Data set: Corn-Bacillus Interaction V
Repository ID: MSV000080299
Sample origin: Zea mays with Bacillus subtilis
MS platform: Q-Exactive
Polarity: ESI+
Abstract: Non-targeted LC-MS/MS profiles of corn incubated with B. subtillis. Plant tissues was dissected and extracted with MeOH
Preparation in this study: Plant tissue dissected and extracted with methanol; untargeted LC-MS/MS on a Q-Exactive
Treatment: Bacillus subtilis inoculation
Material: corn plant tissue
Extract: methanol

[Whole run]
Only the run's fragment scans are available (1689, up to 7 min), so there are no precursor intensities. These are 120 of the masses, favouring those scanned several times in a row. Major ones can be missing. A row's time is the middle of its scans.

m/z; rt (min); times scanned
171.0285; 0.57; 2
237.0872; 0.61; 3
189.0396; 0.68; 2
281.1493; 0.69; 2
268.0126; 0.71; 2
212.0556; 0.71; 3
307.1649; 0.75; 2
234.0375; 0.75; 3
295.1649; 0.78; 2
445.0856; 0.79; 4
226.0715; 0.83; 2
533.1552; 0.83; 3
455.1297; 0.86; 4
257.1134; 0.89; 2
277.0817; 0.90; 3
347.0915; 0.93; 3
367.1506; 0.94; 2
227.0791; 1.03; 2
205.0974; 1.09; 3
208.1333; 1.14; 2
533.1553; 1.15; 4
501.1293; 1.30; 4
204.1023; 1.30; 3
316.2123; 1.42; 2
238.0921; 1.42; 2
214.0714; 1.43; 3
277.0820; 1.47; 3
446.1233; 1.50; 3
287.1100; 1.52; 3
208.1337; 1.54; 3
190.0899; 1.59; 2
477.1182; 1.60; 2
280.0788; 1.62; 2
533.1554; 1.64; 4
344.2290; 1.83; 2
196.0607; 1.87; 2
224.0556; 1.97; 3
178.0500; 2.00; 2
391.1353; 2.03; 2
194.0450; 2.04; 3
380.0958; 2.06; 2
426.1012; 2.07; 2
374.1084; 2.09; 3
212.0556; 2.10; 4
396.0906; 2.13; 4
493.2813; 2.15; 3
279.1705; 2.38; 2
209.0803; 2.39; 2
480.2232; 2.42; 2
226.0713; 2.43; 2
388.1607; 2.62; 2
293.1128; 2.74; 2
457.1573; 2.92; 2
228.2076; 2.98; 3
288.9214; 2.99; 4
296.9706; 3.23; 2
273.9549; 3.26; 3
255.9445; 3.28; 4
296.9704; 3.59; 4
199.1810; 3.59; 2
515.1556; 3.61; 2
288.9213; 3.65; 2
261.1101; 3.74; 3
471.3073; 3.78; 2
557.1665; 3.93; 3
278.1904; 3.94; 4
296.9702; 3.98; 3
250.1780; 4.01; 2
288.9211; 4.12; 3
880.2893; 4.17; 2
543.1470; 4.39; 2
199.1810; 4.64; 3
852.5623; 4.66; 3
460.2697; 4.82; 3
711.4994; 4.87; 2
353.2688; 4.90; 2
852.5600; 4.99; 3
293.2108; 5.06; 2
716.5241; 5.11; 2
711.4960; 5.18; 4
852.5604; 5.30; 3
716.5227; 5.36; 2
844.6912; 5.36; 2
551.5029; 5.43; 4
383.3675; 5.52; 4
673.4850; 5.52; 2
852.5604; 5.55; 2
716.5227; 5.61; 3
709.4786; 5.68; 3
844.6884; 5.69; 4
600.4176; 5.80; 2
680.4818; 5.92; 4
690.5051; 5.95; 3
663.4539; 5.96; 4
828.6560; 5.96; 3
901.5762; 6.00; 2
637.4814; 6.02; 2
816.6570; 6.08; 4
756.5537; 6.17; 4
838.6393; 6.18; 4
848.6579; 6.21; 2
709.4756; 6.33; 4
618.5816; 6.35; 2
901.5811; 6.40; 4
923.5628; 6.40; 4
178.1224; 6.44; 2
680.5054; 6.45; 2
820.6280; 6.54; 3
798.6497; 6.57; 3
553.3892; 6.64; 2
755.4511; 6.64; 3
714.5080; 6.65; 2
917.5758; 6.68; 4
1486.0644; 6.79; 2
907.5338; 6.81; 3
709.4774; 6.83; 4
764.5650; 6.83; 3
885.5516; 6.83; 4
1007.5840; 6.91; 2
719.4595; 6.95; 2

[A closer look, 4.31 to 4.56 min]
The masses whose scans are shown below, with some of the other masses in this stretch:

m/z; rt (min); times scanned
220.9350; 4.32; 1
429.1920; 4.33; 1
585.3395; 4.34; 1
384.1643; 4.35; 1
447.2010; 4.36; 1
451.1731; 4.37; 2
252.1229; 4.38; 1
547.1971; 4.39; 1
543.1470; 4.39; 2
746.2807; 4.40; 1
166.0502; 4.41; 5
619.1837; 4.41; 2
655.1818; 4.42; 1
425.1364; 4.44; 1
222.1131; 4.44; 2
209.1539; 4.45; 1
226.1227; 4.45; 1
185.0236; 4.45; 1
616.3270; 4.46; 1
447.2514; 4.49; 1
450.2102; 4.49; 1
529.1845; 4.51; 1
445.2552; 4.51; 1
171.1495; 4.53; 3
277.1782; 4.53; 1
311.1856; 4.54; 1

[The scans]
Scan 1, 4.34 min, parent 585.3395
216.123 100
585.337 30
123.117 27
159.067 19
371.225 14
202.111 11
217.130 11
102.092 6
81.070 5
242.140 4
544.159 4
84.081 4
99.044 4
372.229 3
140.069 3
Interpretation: Ion formula probably C29H49N2O10+.
Fragment ions:
- 585.337 C29H49N2O10+ (precursor)
- 242.140 C12H20NO4+
- 216.123 C10H18NO4+
- 202.111 C12H14N2O+•
- 159.067 C10H9NO+•
- 123.117 C9H15+
- 102.092 C5H12NO+
- 84.081 C5H10N+
- 81.070 C6H9+

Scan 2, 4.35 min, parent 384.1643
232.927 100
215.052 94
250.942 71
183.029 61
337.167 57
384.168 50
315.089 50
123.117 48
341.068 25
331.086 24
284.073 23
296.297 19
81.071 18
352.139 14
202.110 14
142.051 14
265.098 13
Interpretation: Mass differences fit CH4O to 352.139. Small ions: 142.051 C6H8NO3+, 123.117 C9H15+, 81.071 C6H9+. Formula: undetermined. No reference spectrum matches.

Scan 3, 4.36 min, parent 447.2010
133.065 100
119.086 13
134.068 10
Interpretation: Ion C24H31O8+, likely [M+H]+ of C24H30O8; structure open.
Fragment ions:
- 133.065 C9H9O+
- 119.086 C9H11+

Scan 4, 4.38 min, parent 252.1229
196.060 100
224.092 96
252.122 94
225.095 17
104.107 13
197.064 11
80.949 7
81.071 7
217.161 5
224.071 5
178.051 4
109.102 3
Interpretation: [M+H]+ of C13H17NO4, probably CCOC(=O)c1cc(C(=O)OCC)c(C)nc1C.
Candidates for C13H17NO4 [M+H]+, with the chance of each:
- CCOC(=O)c1cc(C(=O)OCC)c(C)nc1C: 73%
- not listed: 27%
Fragment ions:
- 252.122 C13H18NO4+ (precursor)
- 224.092 C11H14NO4+ (C2H4 lost)
- 196.060 C9H10NO4+ (C4H8 lost)
- 178.051 C9H8NO3+ (C4H10O lost)
- 104.107 C5H14NO+ (C8H4O3 lost)
- 81.071 C6H9+ (C7H9NO4 lost)

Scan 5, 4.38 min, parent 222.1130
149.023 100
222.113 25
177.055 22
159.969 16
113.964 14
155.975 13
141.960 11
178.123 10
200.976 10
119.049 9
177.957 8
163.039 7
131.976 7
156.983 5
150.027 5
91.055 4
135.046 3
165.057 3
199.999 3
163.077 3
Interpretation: Ion formula probably C12H16NO3+. A better scan would help confirm this.
Fragment ions:
- 222.113 C12H16NO3+ (precursor)
- 178.123 C11H16NO+ (CO2 lost)
- 177.055 C10H9O3+ (C2H7N lost)
- 163.039 C9H7O3+ (C3H9N lost)
- 149.023 C8H5O3+ (C4H11N lost)
- 119.049 C8H7O+ (C4H9NO2 lost)

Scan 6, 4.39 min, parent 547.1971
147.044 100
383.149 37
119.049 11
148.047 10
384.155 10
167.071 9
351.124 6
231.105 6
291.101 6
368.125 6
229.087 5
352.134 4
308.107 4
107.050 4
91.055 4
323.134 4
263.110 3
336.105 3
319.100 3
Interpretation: Ion C31H31O9+, likely [M+H]+ of C31H30O9; structure open.
Fragment ions:
- 383.149 C22H23O6+ (C9H8O3 lost)
- 351.124 C21H19O5+ (C10H12O4 lost)
- 291.101 C19H15O3+
- 229.087 C14H13O3+
- 167.071 C9H11O3+
- 147.044 C9H7O2+
- 119.049 C8H7O+

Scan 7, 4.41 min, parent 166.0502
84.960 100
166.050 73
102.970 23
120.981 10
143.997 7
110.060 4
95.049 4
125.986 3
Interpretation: Likely calcium adduct ion: CaC2H12N3O3+.

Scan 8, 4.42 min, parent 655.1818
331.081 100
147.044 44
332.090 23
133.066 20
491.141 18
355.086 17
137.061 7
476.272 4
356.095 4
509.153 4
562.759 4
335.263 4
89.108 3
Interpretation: Ion formula probably C36H31O12+. A better scan would help confirm this.
Fragment ions:
- 355.086 C12H19O12+
- 332.090 C17H16O7+•
- 331.081 C17H15O7+
- 147.044 C9H7O2+
- 137.061 C8H9O2+

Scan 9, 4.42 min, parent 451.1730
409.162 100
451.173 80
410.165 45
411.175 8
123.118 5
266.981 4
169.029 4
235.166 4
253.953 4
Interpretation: Ion C24H28NaO7+, likely [M+Na]+ of C24H28O7; structure open.
Candidates for C24H28O7 [M+Na]+, with the chance of each:
- COc1cc(CC(C)C(C)C(=O)c2ccc(OC(C)=O)c(OC)c2)ccc1OC(C)=O: 18%
- COc1cc2c(c(OC(C)=O)c1OC)-c1c(cc3c(c1OC)OCO3)CC(C)C(C)C2: 5%
- COc1cc(CC2COCC2Cc2ccc(OC(C)=O)c(OC)c2)ccc1OC(C)=O (in silico): 3%
- not listed: 74%
Fragment ions:
- 451.173 C24H28NaO7+ (precursor)
- 409.162 C22H26NaO6+ (C2H2O lost)
- 123.118 C9H15+

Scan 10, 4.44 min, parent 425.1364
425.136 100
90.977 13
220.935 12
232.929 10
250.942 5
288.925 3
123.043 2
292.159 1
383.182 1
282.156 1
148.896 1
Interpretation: The ion is C22H26KO6+. This ion alone may not settle the call.

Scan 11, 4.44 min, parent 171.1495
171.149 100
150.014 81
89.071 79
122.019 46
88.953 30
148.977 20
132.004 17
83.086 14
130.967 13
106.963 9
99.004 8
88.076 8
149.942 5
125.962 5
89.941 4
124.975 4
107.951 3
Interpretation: Ion formula probably C9H19N2O+. The call may need more than this one scan. Some main peaks are unassigned, so the spectrum may be mixed.

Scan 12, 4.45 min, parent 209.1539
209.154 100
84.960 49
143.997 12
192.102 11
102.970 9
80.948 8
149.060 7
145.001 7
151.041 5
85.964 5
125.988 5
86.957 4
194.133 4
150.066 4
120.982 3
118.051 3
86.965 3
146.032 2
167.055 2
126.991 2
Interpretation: Ion formula probably C13H21O2+. This ion alone may not settle the call.

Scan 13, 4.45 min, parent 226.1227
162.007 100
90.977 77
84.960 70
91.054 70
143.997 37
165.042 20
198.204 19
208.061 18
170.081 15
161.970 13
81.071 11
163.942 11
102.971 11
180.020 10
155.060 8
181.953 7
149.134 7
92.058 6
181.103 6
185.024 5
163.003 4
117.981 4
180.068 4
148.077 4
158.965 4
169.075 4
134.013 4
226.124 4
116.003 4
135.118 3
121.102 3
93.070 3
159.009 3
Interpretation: Ion formula probably C15H16NO+. Some main peaks are unassigned, so the spectrum may be mixed.

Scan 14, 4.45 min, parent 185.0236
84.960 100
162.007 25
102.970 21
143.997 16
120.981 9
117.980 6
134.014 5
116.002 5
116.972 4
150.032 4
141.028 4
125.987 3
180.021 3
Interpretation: Likely calcium adduct ion: CaC5H9N2O3+.

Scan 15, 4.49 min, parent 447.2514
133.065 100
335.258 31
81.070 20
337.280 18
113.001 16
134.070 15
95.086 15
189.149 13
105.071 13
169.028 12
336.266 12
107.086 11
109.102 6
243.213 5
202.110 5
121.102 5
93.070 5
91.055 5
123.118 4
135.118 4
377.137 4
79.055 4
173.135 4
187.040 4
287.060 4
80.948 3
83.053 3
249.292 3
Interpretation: Ion formula probably C22H40O7P+.
Candidates for C22H39O7P [M+H]+, with the chance of each:
- CCC=CCC=CCC=CCCCCCCCC(=O)OCC(O)COP(=O)(O)OC (in silico): 17%
- not listed: 83%
Fragment ions:
- 336.266 C21H36O3+•
- 335.258 C21H35O3+ (CH5O4P lost)
- 189.149 C10H21O3+
- 133.065 C9H9O+
- 123.118 C9H15+
- 121.102 C9H13+
- 113.001 CH6O4P+
- 109.102 C8H13+
- 107.086 C8H11+
- 95.086 C7H11+
- 93.070 C7H9+
- 91.055 C7H7+
- 81.070 C6H9+
- 79.055 C6H7+

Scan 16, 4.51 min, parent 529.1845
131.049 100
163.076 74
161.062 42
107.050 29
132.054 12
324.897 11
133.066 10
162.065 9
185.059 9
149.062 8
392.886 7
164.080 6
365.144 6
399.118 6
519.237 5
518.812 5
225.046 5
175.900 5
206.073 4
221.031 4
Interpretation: Ion formula probably C31H29O8+. This ion alone may not settle the call.
Fragment ions:
- 185.059 C12H9O2+
- 163.076 C10H11O2+
- 133.066 C9H9O+
- 131.049 C9H7O+
- 107.050 C7H7O+

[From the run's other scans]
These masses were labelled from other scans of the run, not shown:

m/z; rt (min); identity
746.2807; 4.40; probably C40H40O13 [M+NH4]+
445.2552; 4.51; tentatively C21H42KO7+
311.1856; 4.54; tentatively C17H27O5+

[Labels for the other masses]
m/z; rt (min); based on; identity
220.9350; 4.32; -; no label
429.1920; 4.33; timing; probably [M+H]+ of the molecule that gives 451.1731 (C24H28O7)
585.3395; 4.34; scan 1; tentatively C29H49N2O10+
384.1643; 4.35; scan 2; no label
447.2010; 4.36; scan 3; probably C24H30O8 [M+H]+
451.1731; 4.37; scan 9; probably C24H28O7 [M+Na]+
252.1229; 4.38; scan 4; likely CCOC(=O)c1cc(C(=O)OCC)c(C)nc1C, C13H17NO4 [M+H]+
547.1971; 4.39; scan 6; probably C31H30O9 [M+H]+
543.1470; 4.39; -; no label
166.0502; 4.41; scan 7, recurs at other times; probably a calcium adduct ion (perhaps background, or a peak's tail)
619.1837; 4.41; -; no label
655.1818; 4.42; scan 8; tentatively C36H31O12+
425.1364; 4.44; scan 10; probably C22H26KO6+
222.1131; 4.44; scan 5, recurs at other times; tentatively C12H16NO3+ (perhaps background, or a peak's tail)
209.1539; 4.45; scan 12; tentatively C13H21O2+
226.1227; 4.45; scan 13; tentatively C15H16NO+ (the spectrum may be mixed)
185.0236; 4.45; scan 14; probably a calcium adduct ion
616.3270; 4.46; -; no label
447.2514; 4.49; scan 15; tentatively C22H40O7P+
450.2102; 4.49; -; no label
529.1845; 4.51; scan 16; tentatively C31H29O8+
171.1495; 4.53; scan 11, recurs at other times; tentatively C9H19N2O+ (the spectrum may be mixed) (perhaps background, or a peak's tail)
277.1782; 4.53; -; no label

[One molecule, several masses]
- At 4.37 min, 2 masses probably come from one molecule, C24H28O7: 451.1731 [M+Na]+ and 429.1920 [M+H]+.